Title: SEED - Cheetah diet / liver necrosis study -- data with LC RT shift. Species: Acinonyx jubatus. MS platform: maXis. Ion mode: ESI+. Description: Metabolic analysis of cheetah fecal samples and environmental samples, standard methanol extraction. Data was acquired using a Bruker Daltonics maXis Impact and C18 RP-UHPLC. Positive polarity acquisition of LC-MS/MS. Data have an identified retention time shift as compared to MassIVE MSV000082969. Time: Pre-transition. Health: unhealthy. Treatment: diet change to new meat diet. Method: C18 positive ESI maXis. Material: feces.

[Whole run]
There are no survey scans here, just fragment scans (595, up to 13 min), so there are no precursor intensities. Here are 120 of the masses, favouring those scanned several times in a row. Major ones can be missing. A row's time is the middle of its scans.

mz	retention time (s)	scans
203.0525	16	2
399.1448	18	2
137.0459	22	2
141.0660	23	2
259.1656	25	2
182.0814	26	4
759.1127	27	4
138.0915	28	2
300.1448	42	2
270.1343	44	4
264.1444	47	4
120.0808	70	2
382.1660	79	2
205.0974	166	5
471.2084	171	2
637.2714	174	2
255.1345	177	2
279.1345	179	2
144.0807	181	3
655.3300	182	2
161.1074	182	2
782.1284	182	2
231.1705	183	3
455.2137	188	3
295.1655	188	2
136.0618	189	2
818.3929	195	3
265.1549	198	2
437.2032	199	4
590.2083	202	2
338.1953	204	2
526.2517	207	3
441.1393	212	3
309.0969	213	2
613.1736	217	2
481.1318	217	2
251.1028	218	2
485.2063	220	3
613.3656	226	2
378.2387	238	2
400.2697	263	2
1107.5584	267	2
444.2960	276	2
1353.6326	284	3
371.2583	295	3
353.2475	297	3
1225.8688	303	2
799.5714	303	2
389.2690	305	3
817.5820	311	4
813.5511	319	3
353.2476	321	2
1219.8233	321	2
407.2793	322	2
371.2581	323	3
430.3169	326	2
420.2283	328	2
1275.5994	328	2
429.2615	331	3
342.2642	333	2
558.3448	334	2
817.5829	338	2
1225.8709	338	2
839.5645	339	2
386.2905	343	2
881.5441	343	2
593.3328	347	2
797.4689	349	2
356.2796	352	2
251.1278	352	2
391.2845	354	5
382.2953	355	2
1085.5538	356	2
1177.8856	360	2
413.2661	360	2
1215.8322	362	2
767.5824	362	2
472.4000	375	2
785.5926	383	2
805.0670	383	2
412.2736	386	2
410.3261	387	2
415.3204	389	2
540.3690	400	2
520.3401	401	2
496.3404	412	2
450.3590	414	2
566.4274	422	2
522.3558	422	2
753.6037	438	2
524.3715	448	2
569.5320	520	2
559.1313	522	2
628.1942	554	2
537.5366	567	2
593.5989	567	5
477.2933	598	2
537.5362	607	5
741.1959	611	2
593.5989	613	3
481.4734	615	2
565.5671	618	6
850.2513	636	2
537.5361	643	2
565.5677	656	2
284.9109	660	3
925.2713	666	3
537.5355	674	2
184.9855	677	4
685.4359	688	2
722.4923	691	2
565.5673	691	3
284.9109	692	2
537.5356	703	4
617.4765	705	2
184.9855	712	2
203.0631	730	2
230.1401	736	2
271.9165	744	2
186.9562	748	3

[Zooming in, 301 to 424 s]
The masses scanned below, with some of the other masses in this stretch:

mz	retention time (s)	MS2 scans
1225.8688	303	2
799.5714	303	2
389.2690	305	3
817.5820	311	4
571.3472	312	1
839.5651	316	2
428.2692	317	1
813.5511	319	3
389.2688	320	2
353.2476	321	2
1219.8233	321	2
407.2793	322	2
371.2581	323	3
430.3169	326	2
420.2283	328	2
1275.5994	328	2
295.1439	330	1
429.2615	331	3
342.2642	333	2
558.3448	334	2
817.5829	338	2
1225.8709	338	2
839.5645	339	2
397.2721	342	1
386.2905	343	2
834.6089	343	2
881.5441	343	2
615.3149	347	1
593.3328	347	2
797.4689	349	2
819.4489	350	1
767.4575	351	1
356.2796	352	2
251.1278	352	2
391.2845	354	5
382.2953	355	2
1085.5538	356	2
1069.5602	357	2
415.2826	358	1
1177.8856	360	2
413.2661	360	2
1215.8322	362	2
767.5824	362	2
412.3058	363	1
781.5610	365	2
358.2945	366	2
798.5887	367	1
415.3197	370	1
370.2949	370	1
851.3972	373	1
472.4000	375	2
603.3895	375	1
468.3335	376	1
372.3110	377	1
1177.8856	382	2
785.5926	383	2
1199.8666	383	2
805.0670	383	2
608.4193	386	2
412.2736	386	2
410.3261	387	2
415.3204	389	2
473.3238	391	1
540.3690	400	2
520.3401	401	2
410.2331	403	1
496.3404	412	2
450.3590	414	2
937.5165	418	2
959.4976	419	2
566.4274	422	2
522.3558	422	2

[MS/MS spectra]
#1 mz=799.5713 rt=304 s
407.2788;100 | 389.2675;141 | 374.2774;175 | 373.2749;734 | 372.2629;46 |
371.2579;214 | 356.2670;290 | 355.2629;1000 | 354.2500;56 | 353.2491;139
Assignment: Ion formula C48H79O9+; adduct and structure open. Another ion of the same compound would help confirm this.
Peak assignments:
- 355.2629 = C24H35O2+
- 371.2579 = C24H35O3+
- 373.2749 = C24H37O3+
- 407.2788 = C24H39O5+

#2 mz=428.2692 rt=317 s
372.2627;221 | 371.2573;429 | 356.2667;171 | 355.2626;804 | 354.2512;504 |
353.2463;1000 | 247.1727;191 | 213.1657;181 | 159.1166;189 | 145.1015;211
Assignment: Low-mass fragments fit 159.1166 C12H15+, 145.1015 C11H13+.

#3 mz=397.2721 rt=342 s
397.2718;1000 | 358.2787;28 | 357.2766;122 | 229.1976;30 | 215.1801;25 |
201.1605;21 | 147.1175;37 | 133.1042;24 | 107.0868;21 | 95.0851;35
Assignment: Tentative composition C24H38NaO3+. A better scan would help confirm this.
Peak assignments:
- 95.0851 = C7H11+
- 147.1175 = C11H15+
- 215.1801 = C16H23+
- 397.2718 = precursor

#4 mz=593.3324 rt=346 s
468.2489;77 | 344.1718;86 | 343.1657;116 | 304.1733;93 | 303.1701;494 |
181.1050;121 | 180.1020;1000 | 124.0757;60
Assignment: Tentatively Urobilinogen, CCC1=C(C)C(Cc2[nH]c(Cc3[nH]c(CC4NC(=O)C(C)=C4CC)c(C)c3CCC(=O)O)c(CCC(=O)O)c2C)NC1=O (C33H44N4O6, [M+H]+).
Peak assignments:
- 124.0757 = C7H10NO+
- 180.1020 = C10H14NO2+
- 303.1701 = C17H23N2O3+
- 343.1657 = C19H23N2O4+
- 468.2489 = C26H34N3O5+
Ranked candidates for C33H44N4O6 [M+H]+:
- 0.65 Urobilinogen, CCC1=C(C)C(Cc2[nH]c(Cc3[nH]c(CC4NC(=O)C(C)=C4CC)c(C)c3CCC(=O)O)c(CCC(=O)O)c2C)NC1=O
- 0.06 CCC1=C(C)C(Cc2[nH]c(Cc3[nH]c(CC4NC(=O)C(CC)=C4C)c(C)c3CCC(=O)O)c(CCC(=O)O)c2C)NC1=O
- 0.29 other

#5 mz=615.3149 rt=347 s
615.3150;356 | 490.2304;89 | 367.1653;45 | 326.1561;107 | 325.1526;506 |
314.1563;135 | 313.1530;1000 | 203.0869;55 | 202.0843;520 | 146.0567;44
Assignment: Comes out with scan 4, and the two masses fit one molecule, C33H44N4O6, as [M+H]+ there and [M+Na]+ here. [M+Na]+ of C33H44N4O6, probably Urobilinogen, CCC1=C(C)C(Cc2[nH]c(Cc3[nH]c(CC4NC(=O)C(C)=C4CC)c(C)c3CCC(=O)O)c(CCC(=O)O)c2C)NC1=O. Class: Tetrapyrroles and derivatives.
Peak assignments:
- 146.0567 = C4H8N3O3+
- 202.0843 = C10H13NNaO2+
- 313.1530 = C16H22N2NaO3+
- 325.1526 = C17H22N2NaO3+
- 367.1653 = C21H23N2O4+
- 490.2304 = C26H33N3NaO5+
- 615.3150 = precursor
Ranked candidates for C33H44N4O6 [M+Na]+:
- 0.72 Urobilinogen, CCC1=C(C)C(Cc2[nH]c(Cc3[nH]c(CC4NC(=O)C(C)=C4CC)c(C)c3CCC(=O)O)c(CCC(=O)O)c2C)NC1=O
- 0.08 CCC1=C(C)C(Cc2[nH]c(Cc3[nH]c(CC4NC(=O)C(CC)=C4C)c(C)c3CCC(=O)O)c(CCC(=O)O)c2C)NC1=O
- 0.20 other

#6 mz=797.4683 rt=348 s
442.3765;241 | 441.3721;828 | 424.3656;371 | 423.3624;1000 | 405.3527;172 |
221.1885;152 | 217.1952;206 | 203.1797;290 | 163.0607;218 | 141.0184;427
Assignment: Tentatively Soyasaponin III, CC1(C)CC(O)C2(C)CCC3(C)C(=CCC4C5(C)CCC(OC6OC(C(=O)O)C(O)C(O)C6OC6OC(CO)C(O)C(O)C6O)C(C)(CO)C5CCC43C)C2C1 or a related isomer (C42H68O14, [M+H]+). Class: Prenol lipids.
Peak assignments:
- 141.0184 = C6H5O4+
- 163.0607 = C6H11O5+
- 203.1797 = C15H23+
- 217.1952 = C16H25+
- 405.3527 = C30H45+
- 423.3624 = C30H47O+
- 441.3721 = C30H49O2+

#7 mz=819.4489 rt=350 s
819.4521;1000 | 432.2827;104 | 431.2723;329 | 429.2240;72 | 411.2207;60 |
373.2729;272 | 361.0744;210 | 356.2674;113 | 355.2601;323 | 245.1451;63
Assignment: Comes out with scan 6, and the two masses fit one molecule, C42H68O14, as [M+H]+ there and [M+Na]+ here. So this ion is probably C42H68NaO14+.
Peak assignments:
- 355.2601 = C22H36NaO2+
- 361.0744 = C12H18NaO11+
- 373.2729 = C24H37O3+
- 429.2240 = C23H34NaO6+
- 432.2827 = C33H36+•
- 819.4521 = precursor
Ranked candidates for C42H68O14 [M+Na]+:
- 0.31 Soyasaponin III, CC1(C)CC(O)C2(C)CCC3(C)C(=CCC4C5(C)CCC(OC6OC(C(=O)O)C(O)C(O)C6OC6OC(CO)C(O)C(O)C6O)C(C)(CO)C5CCC43C)C2C1
- 0.05 CC1(C)CCC2(CO)C(O)CC3(C)C(=CCC4C5(C)CCC(OC6OC(C(=O)O)C(O)C(O)C6OC6OC(CO)C(O)C(O)C6O)C(C)(C)C5CCC43C)C2C1
- 0.04 CC1(C)CC2C3=CCC4C5(C)CCC(OC6OC(C(=O)O)C(O)C(O)C6OC6OC(CO)C(O)C(O)C6O)C(C)(CO)C5CCC4(C)C3(C)CCC2(C)CC1O
- 0.60 other

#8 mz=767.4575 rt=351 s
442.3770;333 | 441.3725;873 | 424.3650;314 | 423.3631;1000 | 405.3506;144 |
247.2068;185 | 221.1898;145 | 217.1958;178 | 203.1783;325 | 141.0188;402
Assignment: [M+H]+ of C41H66O13; probably Soyasaponin IV, CC1(C)CC(O)C2(C)CCC3(C)C(=CCC4C5(C)CCC(OC6OC(C(=O)O)C(O)C(O)C6OC6OCC(O)C(O)C6O)C(C)(CO)C5CCC43C)C2C1 or a near isomer.
Peak assignments:
- 141.0188 = C6H5O4+
- 217.1958 = C16H25+
- 221.1898 = C15H25O+
- 405.3506 = C30H45+
- 423.3631 = C30H47O+
- 441.3725 = C30H49O2+
Ranked candidates for C41H66O13 [M+H]+:
- 0.31 Soyasaponin IV, CC1(C)CC(O)C2(C)CCC3(C)C(=CCC4C5(C)CCC(OC6OC(C(=O)O)C(O)C(O)C6OC6OCC(O)C(O)C6O)C(C)(CO)C5CCC43C)C2C1
- 0.05 CC1(C)CC(O)C2(C)CCC3(C)C(=CCC4C5(C)CCC(OC6OC(C(=O)O)C(O)C(O)C6OC6OC(CO)C(O)C6O)C(C)(CO)C5CCC43C)C2C1
- 0.64 other

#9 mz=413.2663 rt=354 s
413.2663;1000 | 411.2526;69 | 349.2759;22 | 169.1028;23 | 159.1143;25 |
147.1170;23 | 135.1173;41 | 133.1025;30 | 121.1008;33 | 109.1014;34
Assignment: Ion C24H38NaO4+, likely [M+Na]+ of C24H38O4; structure open.

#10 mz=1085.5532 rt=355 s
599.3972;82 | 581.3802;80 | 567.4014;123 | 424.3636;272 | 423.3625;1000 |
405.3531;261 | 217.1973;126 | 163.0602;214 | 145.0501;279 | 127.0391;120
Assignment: [M+H]+ of C54H84O22; probably CC1=C(O)C(=O)CC(OC2CC(C)(C)CC3C4=CCC5C6(C)CCC(OC7OC(C(=O)O)C(O)C(O)C7OC7OC(CO)C(O)C(O)C7OC7OC(CO)C(O)C(O)C7O)C(C)(CO)C6CCC5(C)C4(C)CCC23C)O1 or a near isomer. Class: Prenol lipids.
Peak assignments:
- 127.0391 = C6H7O3+
- 145.0501 = C6H9O4+
- 163.0602 = C6H11O5+
- 423.3625 = C30H47O+

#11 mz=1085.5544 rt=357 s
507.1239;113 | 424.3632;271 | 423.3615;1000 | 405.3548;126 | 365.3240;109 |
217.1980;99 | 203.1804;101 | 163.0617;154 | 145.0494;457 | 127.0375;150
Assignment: Tentatively CC1=C(O)C(=O)CC(OC2CC(C)(C)CC3C4=CCC5C6(C)CCC(OC7OC(C(=O)O)C(O)C(O)C7OC7OC(CO)C(O)C(O)C7OC7OC(CO)C(O)C(O)C7O)C(C)(CO)C6CCC5(C)C4(C)CCC23C)O1 or a related isomer (C54H84O22, [M+H]+). A better scan would help confirm this.
Peak assignments:
- 145.0494 = C6H9O4+
- 203.1804 = C15H23+
- 423.3615 = C30H47O+
- 507.1239 = C34H19O5+

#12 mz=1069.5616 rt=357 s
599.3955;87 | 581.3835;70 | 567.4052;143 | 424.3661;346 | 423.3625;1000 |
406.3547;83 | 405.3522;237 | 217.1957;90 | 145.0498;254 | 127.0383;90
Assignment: [M+H]+ of C54H84O21; probably Soyasaponin bg, CC1=C(O)C(=O)CC(OC2CC(C)(C)CC3C4=CCC5C6(C)CCC(OC7OC(C(=O)O)C(O)C(O)C7OC7OC(CO)C(O)C(O)C7OC7OC(C)C(O)C(O)C7O)C(C)(CO)C6CCC5(C)C4(C)CCC23C)O1 or a near isomer.
Peak assignments:
- 127.0383 = C6H7O3+
- 145.0498 = C6H9O4+
- 217.1957 = C16H25+
- 405.3522 = C30H45+
- 423.3625 = C30H47O+
- 599.3955 = C36H55O7+

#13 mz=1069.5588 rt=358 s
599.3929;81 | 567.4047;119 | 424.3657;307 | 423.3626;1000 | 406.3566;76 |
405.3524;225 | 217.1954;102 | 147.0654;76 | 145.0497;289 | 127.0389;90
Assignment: [M+H]+ of C54H84O21; probably Soyasaponin bg, CC1=C(O)C(=O)CC(OC2CC(C)(C)CC3C4=CCC5C6(C)CCC(OC7OC(C(=O)O)C(O)C(O)C7OC7OC(CO)C(O)C(O)C7OC7OC(C)C(O)C(O)C7O)C(C)(CO)C6CCC5(C)C4(C)CCC23C)O1 or a near isomer.
Peak assignments:
- 127.0389 = C6H7O3+
- 145.0497 = C6H9O4+
- 147.0654 = C6H11O4+
- 217.1954 = C16H25+
- 405.3524 = C30H45+
- 423.3626 = C30H47O+
- 599.3929 = C36H55O7+

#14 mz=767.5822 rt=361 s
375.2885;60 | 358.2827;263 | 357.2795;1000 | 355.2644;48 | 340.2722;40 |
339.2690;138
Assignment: Ion C48H79O7+, likely [M+H]+ of C48H78O7; structure open.
Peak assignments:
- 339.2690 = C24H35O+
- 355.2644 = C24H35O2+
- 357.2795 = C24H37O2+
- 375.2885 = C24H39O3+
Ranked candidates for C48H78O7 [M+H]+:
- 0.12 CC(CCC(=O)OC1CCC2(C)C(C1)CC(O)C1C2CCC2(C)C(C(C)CCC(=O)O)CCC12)C1CCC2C3C(O)CC4CC(O)CCC4(C)C3CCC12C
- 0.08 CC(CCC(=O)OC1CCC2(C)C(CCC3C2CC(O)C2(C)C(C(C)CCC(=O)O)CCC32)C1)C1CCC2C3CCC4CC(O)CCC4(C)C3CC(O)C12C
- 0.03 CC(CCC(=O)O)C1CCC2C3C(O)CC4CC(OC(=O)CCC(C)C5CCC6C7CCC8CC(O)CCC8(C)C7CC(O)C56C)CCC4(C)C3CCC12C
- 0.03 CC(CCC(=O)OC1CCC2(C)C(C1)CC(O)C1C2CCC2(C)C(C(C)CCC(=O)O)CCC12)C1CCC2C3CC(O)C4CC(O)CCC4(C)C3CCC12C
- 0.03 CC(CCC(=O)OC1CC2CC(O)CCC2(C)C2CCC3(C)C(C(C)CCC(=O)O)CCC3C12)C1CCC2C3C(O)CC4CC(O)CCC4(C)C3CCC12C
- 0.71 other

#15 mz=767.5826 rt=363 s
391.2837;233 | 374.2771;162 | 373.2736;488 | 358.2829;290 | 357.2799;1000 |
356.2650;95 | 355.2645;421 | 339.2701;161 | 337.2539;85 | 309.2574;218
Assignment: Tentatively CC(CCC(=O)OC1CCC2(C)C(C1)CC(O)C1C2CCC2(C)C(C(C)CCC(=O)O)CCC12)C1CCC2C3C(O)CC4CC(O)CCC4(C)C3CCC12C or a related isomer (C48H78O7, [M+H]+). Class: Steroids and steroid derivatives.
Peak assignments:
- 309.2574 = C23H33+
- 355.2645 = C24H35O2+
- 357.2799 = C24H37O2+
- 373.2736 = C24H37O3+
- 391.2837 = C24H39O4+
Ranked candidates for C48H78O7 [M+H]+:
- 0.10 CC(CCC(=O)OC1CCC2(C)C(CCC3C2CC(O)C2(C)C(C(C)CCC(=O)O)CCC32)C1)C1CCC2C3CCC4CC(O)CCC4(C)C3CC(O)C12C
- 0.10 CC(CCC(=O)OC1CCC2(C)C(C1)CC(O)C1C2CCC2(C)C(C(C)CCC(=O)O)CCC12)C1CCC2C3C(O)CC4CC(O)CCC4(C)C3CCC12C
- 0.04 CC(CCC(=O)O)C1CCC2C3C(O)CC4CC(OC(=O)CCC(C)C5CCC6C7CCC8CC(O)CCC8(C)C7CC(O)C56C)CCC4(C)C3CCC12C
- 0.03 CC(CCC(=O)OC1CCC2(C)C(CCC3C2CC(O)C2(C)C(C(C)CCC(=O)O)CCC32)C1)C1CCC2C3C(O)CC4CC(O)CCC4(C)C3CCC12C
- 0.73 other

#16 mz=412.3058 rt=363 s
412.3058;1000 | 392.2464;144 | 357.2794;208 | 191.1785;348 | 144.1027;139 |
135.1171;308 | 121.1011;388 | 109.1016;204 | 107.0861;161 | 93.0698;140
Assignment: Ion formula C23H42NO5+; adduct and structure open. A better scan would help confirm this.
Peak assignments:
- 93.0698 = C7H9+
- 107.0861 = C8H11+
- 109.1016 = C8H13+
- 121.1011 = C9H13+
- 135.1171 = C10H15+
- 144.1027 = C7H14NO2+
- 412.3058 = precursor

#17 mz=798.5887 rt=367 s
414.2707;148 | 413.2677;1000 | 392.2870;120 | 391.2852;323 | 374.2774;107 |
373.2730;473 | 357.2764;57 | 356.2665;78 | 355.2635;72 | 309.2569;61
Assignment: Tentative composition C48H80NO8+. Another ion of the same compound would help confirm this.
Peak assignments:
- 309.2569 = C23H33+
- 355.2635 = C24H35O2+
- 373.2730 = C24H37O3+
- 391.2852 = C24H39O4+
- 413.2677 = C26H37O4+

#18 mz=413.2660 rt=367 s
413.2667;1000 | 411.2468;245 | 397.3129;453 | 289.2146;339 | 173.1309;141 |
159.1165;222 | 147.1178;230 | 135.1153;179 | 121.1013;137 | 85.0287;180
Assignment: Ion formula C24H38NaO4+; adduct and structure open. A better scan would help confirm this.
Peak assignments:
- 85.0287 = C4H5O2+
- 121.1013 = C9H13+
- 147.1178 = C11H15+
- 159.1165 = C12H15+
- 289.2146 = C17H30NaO2+
- 413.2667 = precursor

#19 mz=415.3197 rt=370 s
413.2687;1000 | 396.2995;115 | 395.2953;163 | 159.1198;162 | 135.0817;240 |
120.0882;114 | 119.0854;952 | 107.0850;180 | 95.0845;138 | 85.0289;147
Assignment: Ion formula C27H43O3+; adduct and structure open. A better scan would help confirm this.

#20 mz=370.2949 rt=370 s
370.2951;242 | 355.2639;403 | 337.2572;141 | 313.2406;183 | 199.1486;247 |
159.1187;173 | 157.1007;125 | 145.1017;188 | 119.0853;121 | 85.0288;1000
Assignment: Tentatively the lipid CAR 14:1 (C21H40NO4, [M]+).
Peak assignments:
- 85.0288 = C4H5O2+
- 119.0853 = C9H11+
- 145.1017 = C11H13+
- 157.1007 = C12H13+
- 199.1486 = C15H19+
- 370.2951 = precursor

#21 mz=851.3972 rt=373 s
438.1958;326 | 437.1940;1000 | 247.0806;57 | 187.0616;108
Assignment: Ion formula C48H60NaO12+; adduct and structure open. Class: Steroids and steroid derivatives.
Peak assignments:
- 247.0806 = C10H15O7+
- 437.1940 = C24H30NaO6+

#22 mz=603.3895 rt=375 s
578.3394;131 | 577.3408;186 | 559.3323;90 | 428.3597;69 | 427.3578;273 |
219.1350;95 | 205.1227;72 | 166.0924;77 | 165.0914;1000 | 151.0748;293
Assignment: Neutral losses: C6H8O6 to 427.3578. Low-mass fragments fit 165.0914 C10H13O2+.

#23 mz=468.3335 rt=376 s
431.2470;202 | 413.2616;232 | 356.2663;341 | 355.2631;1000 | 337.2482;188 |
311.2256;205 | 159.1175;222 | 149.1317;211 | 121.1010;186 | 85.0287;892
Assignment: Low-mass fragments fit 121.1010 C9H13+, 85.0287 C4H5O2+.

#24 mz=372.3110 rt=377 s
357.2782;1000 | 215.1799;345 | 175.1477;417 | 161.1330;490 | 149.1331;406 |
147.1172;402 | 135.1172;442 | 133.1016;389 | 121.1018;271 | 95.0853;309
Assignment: Ion formula C21H42NO4+; adduct and structure open. A better scan would help confirm this.
Peak assignments:
- 95.0853 = C7H11+
- 121.1018 = C9H13+
- 133.1016 = C10H13+
- 135.1172 = C10H15+
- 147.1172 = C11H15+
- 149.1331 = C11H17+
- 161.1330 = C12H17+
- 175.1477 = C13H19+

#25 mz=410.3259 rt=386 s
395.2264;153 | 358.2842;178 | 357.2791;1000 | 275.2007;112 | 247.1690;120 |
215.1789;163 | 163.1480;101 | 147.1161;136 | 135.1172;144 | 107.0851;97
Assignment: Ion formula C24H44NO4+; adduct and structure open. Class: Steroids and steroid derivatives.
Peak assignments:
- 107.0851 = C8H11+
- 135.1172 = C10H15+
- 147.1161 = C11H15+
- 163.1480 = C12H19+
- 215.1789 = C16H23+
- 357.2791 = C24H37O2+ (loss of 2 H2O + NH3)
Ranked candidates for C24H40O4 [M+NH4]+:
- 0.12 Deoxycholic acid, CC(CCC(=O)O)C1CCC2C3CCC4CC(O)CCC4(C)C3CC(O)C12C
- 0.06 Hyodeoxycholic acid, CC(CCC(=O)O)C1CCC2C3CC(O)C4CC(O)CCC4(C)C3CCC12C
- 0.04 Isodeoxycholic acid, CC(CCC(=O)O)C1CCC2C3C(O)CC4CCCCC4(C)C3CC(O)C12C
- 0.78 other

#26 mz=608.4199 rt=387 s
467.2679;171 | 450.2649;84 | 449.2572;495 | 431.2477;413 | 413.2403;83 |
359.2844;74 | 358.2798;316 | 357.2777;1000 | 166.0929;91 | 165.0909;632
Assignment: Unknown.

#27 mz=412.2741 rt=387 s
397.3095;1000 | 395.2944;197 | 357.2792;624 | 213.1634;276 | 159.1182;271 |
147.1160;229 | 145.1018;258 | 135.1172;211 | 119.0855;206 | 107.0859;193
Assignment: Low-mass fragments fit 135.1172 C10H15+, 119.0855 C9H11+, 107.0859 C8H11+.

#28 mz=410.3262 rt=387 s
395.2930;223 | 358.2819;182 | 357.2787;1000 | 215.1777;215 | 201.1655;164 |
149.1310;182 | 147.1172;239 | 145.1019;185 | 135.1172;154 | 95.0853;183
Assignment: Ion formula C24H44NO4+; adduct and structure open. A better scan would help confirm this.

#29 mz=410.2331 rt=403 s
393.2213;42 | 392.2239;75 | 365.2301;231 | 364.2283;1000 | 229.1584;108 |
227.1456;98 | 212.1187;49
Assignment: Tentatively the lipid FA 18:2 amide of taurine (C20H37NO4S, [M+Na]+). Another ion of the same compound would help confirm this.
Peak assignments:
- 227.1456 = C13H23OS+
- 364.2283 = C19H35NNaO2S+ (loss of CH2O2)
- 392.2239 = C20H35NNaO3S+ (loss of H2O)

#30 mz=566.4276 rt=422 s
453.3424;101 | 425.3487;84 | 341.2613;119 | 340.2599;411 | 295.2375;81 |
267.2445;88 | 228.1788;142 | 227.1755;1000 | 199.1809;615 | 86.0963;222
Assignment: Ion C30H56N5O5+, likely [M+H]+ of C30H55N5O5; structure open. Class: Carboxylic acids and derivatives.
Peak assignments:
- 86.0963 = C5H12N+
- 199.1809 = C11H23N2O+
- 227.1755 = C12H23N2O2+
- 295.2375 = C17H31N2O2+
- 340.2599 = C18H34N3O3+
- 425.3487 = C23H45N4O3+
- 453.3424 = C24H45N4O4+
Ranked candidates for C30H55N5O5 [M+H]+:
- 0.19 CC(C)CC1NC(=O)C(CC(C)C)NC(=O)C(CC(C)C)NC(=O)C(CC(C)C)NC(=O)C(CC(C)C)NC1=O
- 0.13 Viscumamide, CCC(C)C1NC(=O)C(CC(C)C)NC(=O)C(C(C)CC)NC(=O)C(CC(C)C)NC(=O)C(CC(C)C)NC1=O
- 0.07 Clavatustide C, CCC(C)C1NC(=O)C(CC(C)C)NC(=O)C(CC(C)C)NC(=O)C(CC(C)C)NC(=O)C(C(C)CC)NC1=O
- 0.07 Cyclo-(L-Ile-Leu-Leu-Leu-Leu), CCC(C)C1NC(=O)C(CC(C)C)NC(=O)C(CC(C)C)NC(=O)C(CC(C)C)NC(=O)C(CC(C)C)NC1=O
- 0.54 other

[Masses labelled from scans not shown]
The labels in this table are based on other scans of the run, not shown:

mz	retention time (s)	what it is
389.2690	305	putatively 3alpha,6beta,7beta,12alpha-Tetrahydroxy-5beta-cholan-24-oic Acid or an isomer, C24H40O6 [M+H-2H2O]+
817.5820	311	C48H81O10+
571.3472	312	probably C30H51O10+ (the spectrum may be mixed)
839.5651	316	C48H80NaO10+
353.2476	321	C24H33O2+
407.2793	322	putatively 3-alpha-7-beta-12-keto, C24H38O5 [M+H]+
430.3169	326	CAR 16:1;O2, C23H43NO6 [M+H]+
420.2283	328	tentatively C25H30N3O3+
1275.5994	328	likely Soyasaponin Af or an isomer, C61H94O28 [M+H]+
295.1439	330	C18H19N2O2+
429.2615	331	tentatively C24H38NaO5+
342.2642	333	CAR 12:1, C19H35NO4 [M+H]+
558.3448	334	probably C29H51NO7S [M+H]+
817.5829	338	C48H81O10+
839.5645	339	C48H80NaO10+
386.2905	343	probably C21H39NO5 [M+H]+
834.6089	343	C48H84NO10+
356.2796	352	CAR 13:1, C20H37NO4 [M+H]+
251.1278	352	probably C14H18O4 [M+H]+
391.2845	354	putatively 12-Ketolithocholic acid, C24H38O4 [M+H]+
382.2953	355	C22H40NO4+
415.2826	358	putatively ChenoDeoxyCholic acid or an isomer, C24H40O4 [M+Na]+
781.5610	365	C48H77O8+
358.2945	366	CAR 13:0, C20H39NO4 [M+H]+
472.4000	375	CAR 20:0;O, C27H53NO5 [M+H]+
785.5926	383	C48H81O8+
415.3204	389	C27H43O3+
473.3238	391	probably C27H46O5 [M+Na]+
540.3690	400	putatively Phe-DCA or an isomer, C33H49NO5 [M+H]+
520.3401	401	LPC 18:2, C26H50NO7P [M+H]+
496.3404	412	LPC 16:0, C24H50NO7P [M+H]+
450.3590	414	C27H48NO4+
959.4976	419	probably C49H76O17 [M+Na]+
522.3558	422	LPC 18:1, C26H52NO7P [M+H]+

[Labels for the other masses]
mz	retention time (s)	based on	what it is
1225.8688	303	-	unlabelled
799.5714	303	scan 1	probably C48H79O9+
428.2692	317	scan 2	unlabelled
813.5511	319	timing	probably [2M+H]+ of the molecule that gives 407.2793 (putatively 3-alpha-7-beta-12-keto)
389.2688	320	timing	probably [M+H-H2O]+ of the molecule that gives 407.2793 (putatively 3-alpha-7-beta-12-keto)
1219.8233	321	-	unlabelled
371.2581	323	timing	probably [M+H-2H2O]+ of the molecule that gives 407.2793 (putatively 3-alpha-7-beta-12-keto)
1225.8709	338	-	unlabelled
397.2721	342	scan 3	tentatively C24H38NaO3+
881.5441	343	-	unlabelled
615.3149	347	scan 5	likely Urobilinogen, C33H44N4O6 [M+Na]+
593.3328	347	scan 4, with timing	probably [M+H]+ of the molecule that gives 615.3149 (likely Urobilinogen)
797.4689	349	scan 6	tentatively Soyasaponin III or an isomer, C42H68O14 [M+H]+
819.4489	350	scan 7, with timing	probably [M+Na]+ of the molecule that gives 797.4689 (tentatively Soyasaponin III or an isomer)
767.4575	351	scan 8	likely Soyasaponin IV or an isomer, C41H66O13 [M+H]+
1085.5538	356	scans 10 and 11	likely CC1=C(O)C(=O)CC(OC2CC(C)(C)CC3C4=CCC5C6(C)CCC(OC7OC(C(=O)O)C(O)C(O)C7OC7OC(CO)C(O)C(O)C7OC7OC(CO)C(O)C(O)C7O)C(C)(CO)C6CCC5(C)C4(C)CCC23C)O1 or an isomer, C54H84O22 [M+H]+
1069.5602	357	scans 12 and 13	likely Soyasaponin bg or an isomer, C54H84O21 [M+H]+
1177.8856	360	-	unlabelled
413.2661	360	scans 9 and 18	probably C24H38O4 [M+Na]+
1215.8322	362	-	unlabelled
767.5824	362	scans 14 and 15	tentatively CC(CCC(=O)OC1CCC2(C)C(C1)CC(O)C1C2CCC2(C)C(C(C)CCC(=O)O)CCC12)C1CCC2C3C(O)CC4CC(O)CCC4(C)C3CCC12C or an isomer, C48H78O7 [M+H]+
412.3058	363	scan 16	probably C23H42NO5+
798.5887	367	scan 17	tentatively C48H80NO8+
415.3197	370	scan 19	probably C27H43O3+
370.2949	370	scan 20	tentatively CAR 14:1, C21H40NO4 [M]+
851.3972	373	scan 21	C48H60NaO12+
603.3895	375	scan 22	unlabelled
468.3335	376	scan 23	unlabelled
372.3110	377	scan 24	probably C21H42NO4+
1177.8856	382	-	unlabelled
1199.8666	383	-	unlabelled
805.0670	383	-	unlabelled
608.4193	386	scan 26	unlabelled
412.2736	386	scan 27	unlabelled
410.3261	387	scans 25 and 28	C24H44NO4+
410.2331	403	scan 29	tentatively FA 18:2 amide of taurine, C20H37NO4S [M+Na]+
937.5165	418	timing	probably [M+H]+ of the molecule that gives 959.4976 (C49H76O17)
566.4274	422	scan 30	probably C30H55N5O5 [M+H]+

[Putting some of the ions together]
- At 322 s, 4 masses probably come from one molecule, putatively 3-alpha-7-beta-12-keto (C24H38O5): 407.2793 [M+H]+, 389.2688 [M+H-H2O]+, 371.2581 [M+H-2H2O]+ and 813.5511 [2M+H]+.
- At 347 s, 2 masses probably come from one molecule, likely Urobilinogen (C33H44N4O6): 615.3149 [M+Na]+ and 593.3328 [M+H]+.
- At 349 s, 2 masses probably come from one molecule, tentatively Soyasaponin III or an isomer (C42H68O14): 797.4689 [M+H]+ and 819.4489 [M+Na]+.
- At 419 s, 2 masses probably come from one molecule, C49H76O17: 959.4976 [M+Na]+ and 937.5165 [M+H]+.